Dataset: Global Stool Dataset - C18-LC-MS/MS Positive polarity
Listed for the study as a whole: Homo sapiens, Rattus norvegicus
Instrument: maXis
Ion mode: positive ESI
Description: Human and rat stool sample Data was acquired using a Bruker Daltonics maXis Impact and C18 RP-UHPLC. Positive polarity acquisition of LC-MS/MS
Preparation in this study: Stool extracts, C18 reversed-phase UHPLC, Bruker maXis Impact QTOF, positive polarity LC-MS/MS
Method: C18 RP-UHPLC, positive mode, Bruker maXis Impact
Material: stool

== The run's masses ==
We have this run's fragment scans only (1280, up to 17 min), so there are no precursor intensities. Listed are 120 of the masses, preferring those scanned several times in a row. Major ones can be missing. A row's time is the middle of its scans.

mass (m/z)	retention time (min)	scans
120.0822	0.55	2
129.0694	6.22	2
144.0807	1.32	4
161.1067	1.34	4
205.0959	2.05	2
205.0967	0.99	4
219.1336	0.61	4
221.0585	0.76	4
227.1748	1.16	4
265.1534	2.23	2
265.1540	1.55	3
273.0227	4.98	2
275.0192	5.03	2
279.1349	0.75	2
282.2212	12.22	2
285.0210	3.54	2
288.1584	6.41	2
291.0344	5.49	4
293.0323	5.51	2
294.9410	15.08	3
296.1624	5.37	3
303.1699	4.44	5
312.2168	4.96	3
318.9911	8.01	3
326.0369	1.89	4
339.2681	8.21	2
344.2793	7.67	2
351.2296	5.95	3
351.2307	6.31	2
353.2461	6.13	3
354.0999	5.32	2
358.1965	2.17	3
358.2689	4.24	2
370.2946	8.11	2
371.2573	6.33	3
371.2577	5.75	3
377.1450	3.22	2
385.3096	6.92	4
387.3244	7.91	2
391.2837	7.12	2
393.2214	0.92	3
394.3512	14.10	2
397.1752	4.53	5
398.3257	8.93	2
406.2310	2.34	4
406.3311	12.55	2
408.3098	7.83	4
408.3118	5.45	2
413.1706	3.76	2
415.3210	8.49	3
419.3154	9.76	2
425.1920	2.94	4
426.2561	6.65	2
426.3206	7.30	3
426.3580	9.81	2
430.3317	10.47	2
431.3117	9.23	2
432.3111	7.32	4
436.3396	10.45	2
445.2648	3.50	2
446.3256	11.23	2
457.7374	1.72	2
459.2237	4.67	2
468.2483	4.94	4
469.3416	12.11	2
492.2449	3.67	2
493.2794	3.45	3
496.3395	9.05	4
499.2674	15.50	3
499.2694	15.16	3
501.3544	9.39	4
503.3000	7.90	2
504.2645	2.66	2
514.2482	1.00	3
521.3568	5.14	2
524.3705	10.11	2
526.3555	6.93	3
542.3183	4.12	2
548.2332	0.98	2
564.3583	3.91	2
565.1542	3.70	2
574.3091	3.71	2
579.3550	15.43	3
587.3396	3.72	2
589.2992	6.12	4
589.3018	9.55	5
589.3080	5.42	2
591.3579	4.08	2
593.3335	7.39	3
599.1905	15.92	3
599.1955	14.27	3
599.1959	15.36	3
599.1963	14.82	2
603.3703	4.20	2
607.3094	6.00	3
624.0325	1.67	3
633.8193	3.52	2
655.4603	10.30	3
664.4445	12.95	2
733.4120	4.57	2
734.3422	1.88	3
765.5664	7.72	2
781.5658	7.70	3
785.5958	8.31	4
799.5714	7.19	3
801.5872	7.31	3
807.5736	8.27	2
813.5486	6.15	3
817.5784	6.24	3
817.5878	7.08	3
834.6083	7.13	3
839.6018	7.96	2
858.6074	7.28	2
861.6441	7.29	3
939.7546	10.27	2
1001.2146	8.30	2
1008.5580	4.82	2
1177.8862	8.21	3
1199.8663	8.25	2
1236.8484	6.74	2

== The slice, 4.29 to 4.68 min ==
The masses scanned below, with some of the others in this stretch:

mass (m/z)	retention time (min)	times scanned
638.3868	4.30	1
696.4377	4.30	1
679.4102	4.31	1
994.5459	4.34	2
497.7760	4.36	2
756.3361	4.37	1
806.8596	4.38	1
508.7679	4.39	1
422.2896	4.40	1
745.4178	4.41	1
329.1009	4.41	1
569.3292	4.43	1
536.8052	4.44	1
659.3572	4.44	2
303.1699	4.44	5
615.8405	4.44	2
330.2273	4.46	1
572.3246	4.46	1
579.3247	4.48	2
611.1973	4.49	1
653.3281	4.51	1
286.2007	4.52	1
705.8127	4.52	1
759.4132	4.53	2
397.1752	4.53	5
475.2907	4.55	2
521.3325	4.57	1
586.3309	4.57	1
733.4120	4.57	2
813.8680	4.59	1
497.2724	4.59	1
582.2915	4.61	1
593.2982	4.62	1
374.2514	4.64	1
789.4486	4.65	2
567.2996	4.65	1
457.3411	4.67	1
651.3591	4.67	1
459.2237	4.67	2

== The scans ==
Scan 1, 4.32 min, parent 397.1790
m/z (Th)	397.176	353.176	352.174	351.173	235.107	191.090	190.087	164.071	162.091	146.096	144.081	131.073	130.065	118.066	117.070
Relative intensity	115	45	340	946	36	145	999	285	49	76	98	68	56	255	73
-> Precursor loses CH2O2 to 351.173. Low-mass fragments fit 146.096 C10H12N+, 144.081 C10H10N+, 130.065 C9H8N+, 118.066 C8H8N+, 117.070 C9H9+. No formula scored well. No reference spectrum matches.

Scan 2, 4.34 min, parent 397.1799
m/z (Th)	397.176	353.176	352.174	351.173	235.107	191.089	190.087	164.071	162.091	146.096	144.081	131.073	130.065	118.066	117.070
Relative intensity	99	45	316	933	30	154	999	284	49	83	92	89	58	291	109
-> Precursor loses CH2O2 to 351.173. Low-mass fragments fit 146.096 C10H12N+, 144.081 C10H10N+, 130.065 C9H8N+, 118.066 C8H8N+, 117.070 C9H9+. No formula scored well. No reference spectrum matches.

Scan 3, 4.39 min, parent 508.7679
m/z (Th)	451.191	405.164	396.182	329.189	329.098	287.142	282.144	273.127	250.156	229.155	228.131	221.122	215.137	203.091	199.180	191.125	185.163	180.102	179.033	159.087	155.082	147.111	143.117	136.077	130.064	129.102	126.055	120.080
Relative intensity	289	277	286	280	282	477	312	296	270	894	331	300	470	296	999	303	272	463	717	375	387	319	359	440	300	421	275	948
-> Low-mass fragments fit 129.102 C6H13N2O+, 126.055 C6H8NO2+, 120.080 C8H10N+. Possible markers: 120.080 (phenylalanine immonium). No formula scored well. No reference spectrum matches.

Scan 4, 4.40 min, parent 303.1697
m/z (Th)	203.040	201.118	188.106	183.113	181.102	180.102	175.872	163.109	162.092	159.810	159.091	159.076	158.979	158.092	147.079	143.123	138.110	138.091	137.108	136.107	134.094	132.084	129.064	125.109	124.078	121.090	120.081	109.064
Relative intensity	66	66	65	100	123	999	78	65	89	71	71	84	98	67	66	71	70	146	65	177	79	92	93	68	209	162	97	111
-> C17H23N2O3+; most likely C17H22N2O3 as [M+H]+. No structure assigned.
Peaks: m/z 109.064 C7H9O+ | m/z 120.081 C8H10N+ | m/z 138.091 C8H12NO+ | m/z 147.079 C10H11O+ | m/z 159.076 C6H11N2O3+ | m/z 159.091 C10H11N2+ | m/z 162.092 C10H12NO+ | m/z 180.102 C10H14NO2+ | m/z 183.113 C9H15N2O2+ | m/z 188.106 C12H14NO+

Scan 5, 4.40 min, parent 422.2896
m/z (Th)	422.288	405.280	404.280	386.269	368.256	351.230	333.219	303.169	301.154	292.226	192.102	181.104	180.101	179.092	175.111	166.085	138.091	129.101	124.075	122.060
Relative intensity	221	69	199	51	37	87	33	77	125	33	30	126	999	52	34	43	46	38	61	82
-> Level 4: C24H40NO5+.
Peaks: m/z 122.060 C7H8NO+ | m/z 124.075 C7H10NO+ | m/z 138.091 C8H12NO+ | m/z 166.085 C9H12NO2+ | m/z 179.092 C7H15O5+ | m/z 180.101 C10H14NO2+ | m/z 351.230 C24H31O2+ | m/z 386.269 C24H36NO3+ | m/z 404.280 C24H38NO4+ | m/z 422.288 precursor

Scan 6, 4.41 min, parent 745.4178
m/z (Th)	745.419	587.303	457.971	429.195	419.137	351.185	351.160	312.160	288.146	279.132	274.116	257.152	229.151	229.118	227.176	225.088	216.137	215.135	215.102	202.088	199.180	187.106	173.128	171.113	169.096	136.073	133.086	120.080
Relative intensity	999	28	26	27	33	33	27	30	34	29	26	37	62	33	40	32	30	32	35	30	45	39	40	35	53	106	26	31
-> Low-mass fragments fit 133.086 C6H13O3+, 120.080 C8H10N+. Possible markers: 133.086 (polyethylene glycol unit), 120.080 (phenylalanine immonium). No formula scored well. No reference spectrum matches.

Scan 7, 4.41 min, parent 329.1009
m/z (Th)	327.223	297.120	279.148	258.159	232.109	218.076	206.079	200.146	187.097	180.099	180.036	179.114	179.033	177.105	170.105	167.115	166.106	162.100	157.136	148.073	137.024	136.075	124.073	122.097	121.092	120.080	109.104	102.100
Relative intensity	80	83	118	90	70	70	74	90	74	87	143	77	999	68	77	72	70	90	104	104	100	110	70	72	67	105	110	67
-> Low-mass fragments fit 122.097 C8H12N+. No formula scored well. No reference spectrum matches.

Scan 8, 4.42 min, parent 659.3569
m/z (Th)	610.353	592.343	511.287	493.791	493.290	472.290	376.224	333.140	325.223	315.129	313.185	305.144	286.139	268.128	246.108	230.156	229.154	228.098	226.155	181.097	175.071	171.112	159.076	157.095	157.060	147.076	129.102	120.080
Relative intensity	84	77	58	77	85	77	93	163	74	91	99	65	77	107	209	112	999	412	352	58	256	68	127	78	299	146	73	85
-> Low-mass fragments fit 157.060 C6H9N2O3+, 120.080 C8H10N+. No formula scored well. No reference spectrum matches.

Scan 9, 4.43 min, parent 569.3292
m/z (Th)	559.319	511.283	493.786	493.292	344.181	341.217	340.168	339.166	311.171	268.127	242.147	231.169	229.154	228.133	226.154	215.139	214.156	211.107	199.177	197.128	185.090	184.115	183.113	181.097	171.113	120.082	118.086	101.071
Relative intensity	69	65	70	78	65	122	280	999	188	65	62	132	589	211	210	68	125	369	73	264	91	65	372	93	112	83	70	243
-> Tentative composition C26H45N6O8+.
Peaks: m/z 101.071 C4H9N2O+ | m/z 118.086 C5H12NO2+ | m/z 171.113 C8H15N2O2+ | m/z 181.097 C9H13N2O2+ | m/z 183.113 C9H15N2O2+ | m/z 197.128 C10H17N2O2+ | m/z 211.107 C10H15N2O3+ | m/z 215.139 C10H19N2O3+ | m/z 226.154 C11H20N3O2+ | m/z 228.133 C10H18N3O3+ | m/z 229.154 C11H21N2O3+ | m/z 231.169 C11H23N2O3+ | m/z 242.147 C6H20N5O5+ | m/z 339.166 C15H23N4O5+ | m/z 344.181 C15H26N3O6+ | m/z 511.283 C23H39N6O7+
Structure candidates for C26H44N6O8 [M+H]+, most likely first: CC(C)CC(NC(=O)C(CCC(N)=O)NC(=O)C(NC(=O)C1CCC(=O)N1)C(C)C)C(=O)NC(C(=O)O)C(C)C (in silico) 0.06 | CCC(C)C(NC(=O)C(CCC(N)=O)NC(=O)C(NC(=O)C1CCC(=O)N1)C(C)C)C(=O)NC(C(=O)O)C(C)C (in silico) 0.04 | other 0.90

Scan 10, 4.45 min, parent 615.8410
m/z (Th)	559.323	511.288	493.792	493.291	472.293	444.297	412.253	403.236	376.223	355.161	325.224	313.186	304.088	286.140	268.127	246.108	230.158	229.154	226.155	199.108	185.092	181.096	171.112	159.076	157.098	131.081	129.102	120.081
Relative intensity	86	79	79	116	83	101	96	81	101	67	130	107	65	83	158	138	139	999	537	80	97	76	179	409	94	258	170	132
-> Low-mass fragments fit 131.081 C5H11N2O2+, 129.102 C6H13N2O+, 120.081 C8H10N+. No formula scored well. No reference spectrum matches.

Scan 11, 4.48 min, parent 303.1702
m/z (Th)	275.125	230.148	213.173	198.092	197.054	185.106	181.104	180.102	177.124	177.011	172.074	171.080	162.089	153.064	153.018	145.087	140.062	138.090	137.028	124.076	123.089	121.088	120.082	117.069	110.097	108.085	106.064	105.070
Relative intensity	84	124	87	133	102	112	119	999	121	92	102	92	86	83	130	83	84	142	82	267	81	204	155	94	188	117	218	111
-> C17H23N2O3+; most likely C17H22N2O3 as [M+H]+. No structure assigned.
Peaks: m/z 105.070 C8H9+ | m/z 106.064 C7H8N+ | m/z 117.069 C9H9+ | m/z 121.088 C8H11N+• | m/z 124.076 C7H10NO+ | m/z 171.080 C12H11O+ | m/z 180.102 C10H14NO2+ | m/z 185.106 C12H13N2+ | m/z 198.092 C13H12NO+

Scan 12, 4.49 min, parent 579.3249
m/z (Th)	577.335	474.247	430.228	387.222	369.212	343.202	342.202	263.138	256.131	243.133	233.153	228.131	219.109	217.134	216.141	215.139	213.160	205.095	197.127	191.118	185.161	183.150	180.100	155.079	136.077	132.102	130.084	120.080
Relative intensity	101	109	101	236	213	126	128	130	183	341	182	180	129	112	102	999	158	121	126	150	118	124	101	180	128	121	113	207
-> Low-mass fragments fit 120.080 C8H10N+. Possible markers: 120.080 (phenylalanine immonium). No formula scored well. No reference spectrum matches.

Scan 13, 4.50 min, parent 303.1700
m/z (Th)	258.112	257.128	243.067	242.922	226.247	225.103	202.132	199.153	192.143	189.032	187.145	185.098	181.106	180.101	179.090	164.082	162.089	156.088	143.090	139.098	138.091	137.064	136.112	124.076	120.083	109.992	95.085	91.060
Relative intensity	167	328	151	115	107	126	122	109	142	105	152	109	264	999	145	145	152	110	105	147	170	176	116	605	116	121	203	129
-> C17H23N2O3+; most likely C17H22N2O3 as [M+H]+. No structure assigned.
Peaks: m/z 95.085 C7H11+ | m/z 124.076 C7H10NO+ | m/z 136.112 C9H14N+ | m/z 138.091 C8H12NO+ | m/z 164.082 C10H12O2+• | m/z 180.101 C10H14NO2+ | m/z 257.128 C15H17N2O2+ | m/z 258.112 C15H16NO3+

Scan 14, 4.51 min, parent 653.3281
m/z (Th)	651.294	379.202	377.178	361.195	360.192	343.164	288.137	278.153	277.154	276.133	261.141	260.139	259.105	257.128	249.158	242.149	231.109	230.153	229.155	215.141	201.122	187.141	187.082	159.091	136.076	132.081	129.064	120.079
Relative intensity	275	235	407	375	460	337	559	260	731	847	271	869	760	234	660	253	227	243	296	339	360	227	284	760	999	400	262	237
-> Low-mass fragments fit 159.091 C10H11N2+, 136.076 C8H10NO+, 132.081 C9H10N+. Possible markers: 159.091 (tryptophan immonium), 136.076 (tyrosine immonium). No formula scored well. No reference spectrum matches.

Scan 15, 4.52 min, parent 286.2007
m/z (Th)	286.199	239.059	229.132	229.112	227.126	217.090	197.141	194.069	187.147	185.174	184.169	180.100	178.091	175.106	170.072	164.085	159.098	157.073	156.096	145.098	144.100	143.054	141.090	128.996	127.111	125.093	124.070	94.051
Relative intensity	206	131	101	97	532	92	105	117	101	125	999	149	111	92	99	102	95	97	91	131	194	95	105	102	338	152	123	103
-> Tentative composition C15H28NO4+.
Peaks: m/z 127.111 C8H15O+ | m/z 141.090 C8H13O2+ | m/z 184.169 C11H22NO+ | m/z 187.147 C14H19+ | m/z 227.126 C12H19O4+ | m/z 286.199 precursor

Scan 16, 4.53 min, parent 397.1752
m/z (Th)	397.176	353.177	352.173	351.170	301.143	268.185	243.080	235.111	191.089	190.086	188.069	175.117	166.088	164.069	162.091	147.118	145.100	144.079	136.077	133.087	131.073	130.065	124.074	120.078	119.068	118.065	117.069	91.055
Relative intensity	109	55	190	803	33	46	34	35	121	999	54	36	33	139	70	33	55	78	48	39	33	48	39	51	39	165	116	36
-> Tentative: Benazeprilat (C22H24N2O5, [M+H]+), O=C(O)CN1C(=O)C(NC(CCc2ccccc2)C(=O)O)CCc2ccccc21, or a close isomer.
Peaks: m/z 91.055 C7H7+ | m/z 117.069 C9H9+ | m/z 118.065 C8H8N+ | m/z 130.065 C9H8N+ | m/z 144.079 C10H10N+ | m/z 162.091 C10H12NO+ | m/z 164.069 C9H10NO2+ | m/z 190.086 C11H12NO2+ | m/z 235.111 C17H15O+ | m/z 351.170 C21H23N2O3+ | m/z 397.176 precursor

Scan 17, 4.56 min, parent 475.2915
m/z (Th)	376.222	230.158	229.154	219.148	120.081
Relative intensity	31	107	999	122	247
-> C25H39N4O5+; most likely C25H38N4O5 as [M+H]+. No structure assigned.
Peaks: m/z 120.081 C8H10N+ | m/z 219.148 C13H19N2O+ | m/z 229.154 C11H21N2O3+
Structure candidates for C25H38N4O5 [M+H]+, most likely first: CCC(C)C(NC(=O)C1CCCN1C(=O)C(Cc1ccccc1)NC(=O)C(N)C(C)C)C(=O)O (in silico) 0.12 | CC(C)CC(NC(=O)C1CCCN1C(=O)C(Cc1ccccc1)NC(=O)C(N)C(C)C)C(=O)O (in silico) 0.05 | other 0.83

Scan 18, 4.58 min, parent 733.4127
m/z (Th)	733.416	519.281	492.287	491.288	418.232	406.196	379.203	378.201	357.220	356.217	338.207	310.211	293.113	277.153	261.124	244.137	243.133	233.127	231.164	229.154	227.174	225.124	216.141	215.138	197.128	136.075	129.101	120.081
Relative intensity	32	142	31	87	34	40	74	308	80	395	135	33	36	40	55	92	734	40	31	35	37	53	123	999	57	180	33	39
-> C36H57N6O10+; most likely C36H56N6O10 as [M+H]+. No structure assigned. Class: Polypeptides.
Peaks: m/z 136.075 C8H10NO+ | m/z 197.128 C10H17N2O2+ | m/z 215.138 C10H19N2O3+ | m/z 225.124 C11H17N2O3+ | m/z 261.124 C14H17N2O3+ | m/z 277.153 C15H21N2O3+ | m/z 338.207 C17H28N3O4+ | m/z 356.217 C17H30N3O5+ | m/z 378.201 C19H28N3O5+ | m/z 406.196 C20H28N3O6+ | m/z 519.281 C26H39N4O7+ | m/z 733.416 precursor

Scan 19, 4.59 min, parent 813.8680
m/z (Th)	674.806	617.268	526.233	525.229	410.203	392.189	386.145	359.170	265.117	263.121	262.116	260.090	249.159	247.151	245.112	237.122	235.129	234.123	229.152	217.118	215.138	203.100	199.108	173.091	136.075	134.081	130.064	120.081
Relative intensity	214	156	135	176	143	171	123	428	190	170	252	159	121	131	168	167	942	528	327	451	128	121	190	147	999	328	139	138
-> Low-mass fragments fit 134.081 C5H12NO3+, 120.081 C8H10N+. No formula scored well. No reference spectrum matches.

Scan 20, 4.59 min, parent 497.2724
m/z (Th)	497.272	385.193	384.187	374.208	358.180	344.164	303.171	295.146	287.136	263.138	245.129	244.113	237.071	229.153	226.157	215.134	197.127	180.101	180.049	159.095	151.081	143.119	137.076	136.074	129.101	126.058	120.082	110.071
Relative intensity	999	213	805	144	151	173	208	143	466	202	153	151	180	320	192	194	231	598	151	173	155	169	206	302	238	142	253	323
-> Appears at about the same time as scan 17, and together they fit one molecule, C25H38N4O5, as [M+H]+ there and [M+Na]+ here. That would make the ion C25H38N4NaO5+.
Peaks: m/z 110.071 C5H8N3+ | m/z 180.101 C10H14NO2+ | m/z 197.127 C10H17N2O2+ | m/z 226.157 C14H21NNa+ | m/z 237.071 C8H12N3NaO4+• | m/z 244.113 C18H14N+ | m/z 295.146 C23H19+ | m/z 344.164 C23H22NO2+ | m/z 358.180 C24H24NO2+ | m/z 384.187 C19H27N3NaO4+ | m/z 497.272 precursor

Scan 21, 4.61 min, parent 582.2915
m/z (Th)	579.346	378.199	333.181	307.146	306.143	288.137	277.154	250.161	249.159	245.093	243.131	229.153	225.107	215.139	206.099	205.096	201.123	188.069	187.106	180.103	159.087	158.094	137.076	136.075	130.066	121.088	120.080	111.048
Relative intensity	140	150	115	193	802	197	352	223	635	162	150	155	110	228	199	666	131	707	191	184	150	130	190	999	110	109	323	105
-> C30H40N5O7+; most likely C30H39N5O7 as [M+H]+. No structure assigned. Class: Polypeptides.
Peaks: m/z 120.080 C8H10N+ | m/z 121.088 C8H11N+• | m/z 136.075 C8H10NO+ | m/z 159.087 C5H11N4O2+ | m/z 187.106 C8H15N2O3+ | m/z 188.069 C11H10NO2+ | m/z 201.123 C9H17N2O3+ | m/z 205.096 C11H13N2O2+ | m/z 215.139 C10H19N2O3+ | m/z 225.107 C7H17N2O6+ | m/z 243.131 C9H17N5O3+• | m/z 245.093 C16H11N3+• | m/z 249.159 C14H21N2O2+ | m/z 277.154 C15H21N2O3+ | m/z 288.137 C20H18NO+ | m/z 306.143 C15H20N3O4+ | m/z 333.181 C18H25N2O4+
Structure candidates for C30H39N5O7 [M+H]+, most likely first: CCC(C)C(NC(=O)C(N)Cc1ccc(O)cc1)C(=O)NC(C(=O)NC(Cc1c[nH]c2ccccc12)C(=O)O)C(C)O (in silico) 0.09 | CC(C)CC(NC(=O)C(N)Cc1ccc(O)cc1)C(=O)NC(C(=O)NC(Cc1c[nH]c2ccccc12)C(=O)O)C(C)O (in silico) 0.06 | other 0.85

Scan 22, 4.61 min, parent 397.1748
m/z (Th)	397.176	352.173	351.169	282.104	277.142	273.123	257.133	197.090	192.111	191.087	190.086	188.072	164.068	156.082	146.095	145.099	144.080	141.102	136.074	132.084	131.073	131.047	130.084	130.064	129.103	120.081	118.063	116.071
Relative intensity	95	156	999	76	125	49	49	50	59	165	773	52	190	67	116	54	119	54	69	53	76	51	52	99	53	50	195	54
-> [M+H]+ of C22H24N2O5: Benazeprilat, O=C(O)CN1C(=O)C(NC(CCc2ccccc2)C(=O)O)CCc2ccccc21, or an isomer much like it.
Peaks: m/z 116.071 C5H10NO2+ | m/z 120.081 C8H10N+ | m/z 129.103 C6H13N2O+ | m/z 130.064 C9H8N+ | m/z 141.102 C7H13N2O+ | m/z 144.080 C10H10N+ | m/z 190.086 C11H12NO2+ | m/z 257.133 C20H17+ | m/z 273.123 C15H17N2O3+ | m/z 277.142 C16H21O4+ | m/z 351.169 C21H23N2O3+ | m/z 397.176 precursor

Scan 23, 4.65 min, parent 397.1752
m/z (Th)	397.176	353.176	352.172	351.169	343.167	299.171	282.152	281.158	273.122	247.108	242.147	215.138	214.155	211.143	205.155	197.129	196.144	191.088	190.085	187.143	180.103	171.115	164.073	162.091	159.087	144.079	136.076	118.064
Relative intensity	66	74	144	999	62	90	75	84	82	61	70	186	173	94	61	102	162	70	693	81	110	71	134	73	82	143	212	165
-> Likely Benazeprilat, O=C(O)CN1C(=O)C(NC(CCc2ccccc2)C(=O)O)CCc2ccccc21 or a close isomer (C22H24N2O5, [M+H]+). Class: Carboxylic acids and derivatives.
Peaks: m/z 118.064 C8H8N+ | m/z 136.076 C8H10NO+ | m/z 162.091 C10H12NO+ | m/z 190.085 C11H12NO2+ | m/z 197.129 C10H17N2O2+ | m/z 211.143 C11H19N2O2+ | m/z 215.138 C10H19N2O3+ | m/z 247.108 C13H15N2O3+ | m/z 273.122 C15H17N2O3+ | m/z 351.169 C21H23N2O3+ | m/z 397.176 precursor

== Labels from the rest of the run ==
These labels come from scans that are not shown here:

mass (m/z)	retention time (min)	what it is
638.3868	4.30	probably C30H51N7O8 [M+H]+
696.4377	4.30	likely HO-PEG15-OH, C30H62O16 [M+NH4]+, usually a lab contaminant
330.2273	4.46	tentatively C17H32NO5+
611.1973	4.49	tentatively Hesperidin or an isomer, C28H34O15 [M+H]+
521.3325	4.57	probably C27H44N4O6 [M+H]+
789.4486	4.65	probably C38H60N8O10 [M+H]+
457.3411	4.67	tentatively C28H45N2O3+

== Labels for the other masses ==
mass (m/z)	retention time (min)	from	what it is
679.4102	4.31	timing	probably [M+H]+ of the molecule that gives 696.4377 (likely HO-PEG15-OH), usually a lab contaminant
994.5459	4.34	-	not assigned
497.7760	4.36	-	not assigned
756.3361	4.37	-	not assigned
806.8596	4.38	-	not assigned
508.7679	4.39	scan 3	not assigned
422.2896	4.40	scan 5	C24H40NO5+
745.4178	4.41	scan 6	not assigned
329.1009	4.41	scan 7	not assigned
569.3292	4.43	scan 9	tentatively C26H45N6O8+
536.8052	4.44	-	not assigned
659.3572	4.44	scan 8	not assigned
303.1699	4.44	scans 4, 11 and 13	probably C17H22N2O3 [M+H]+
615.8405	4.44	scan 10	not assigned
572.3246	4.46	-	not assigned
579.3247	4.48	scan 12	not assigned
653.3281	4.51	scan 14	not assigned
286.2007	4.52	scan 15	tentatively C15H28NO4+
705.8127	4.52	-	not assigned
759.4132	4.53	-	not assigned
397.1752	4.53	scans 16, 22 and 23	Benazeprilat or an isomer, C22H24N2O5 [M+H]+
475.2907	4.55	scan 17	probably C25H38N4O5 [M+H]+
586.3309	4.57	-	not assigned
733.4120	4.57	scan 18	probably C36H56N6O10 [M+H]+
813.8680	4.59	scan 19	not assigned
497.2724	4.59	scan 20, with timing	probably [M+Na]+ of the molecule that gives 475.2907 (C25H38N4O5)
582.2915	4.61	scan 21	probably C30H39N5O7 [M+H]+
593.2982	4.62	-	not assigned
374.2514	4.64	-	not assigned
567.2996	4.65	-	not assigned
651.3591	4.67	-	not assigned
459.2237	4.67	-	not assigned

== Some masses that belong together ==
- At 4.30 min, 2 masses probably come from one molecule, likely HO-PEG15-OH (C30H62O16), usually a lab contaminant: 696.4377 [M+NH4]+ and 679.4102 [M+H]+.
- At 4.55 min, 2 masses probably come from one molecule, C25H38N4O5: 475.2907 [M+H]+ and 497.2724 [M+Na]+.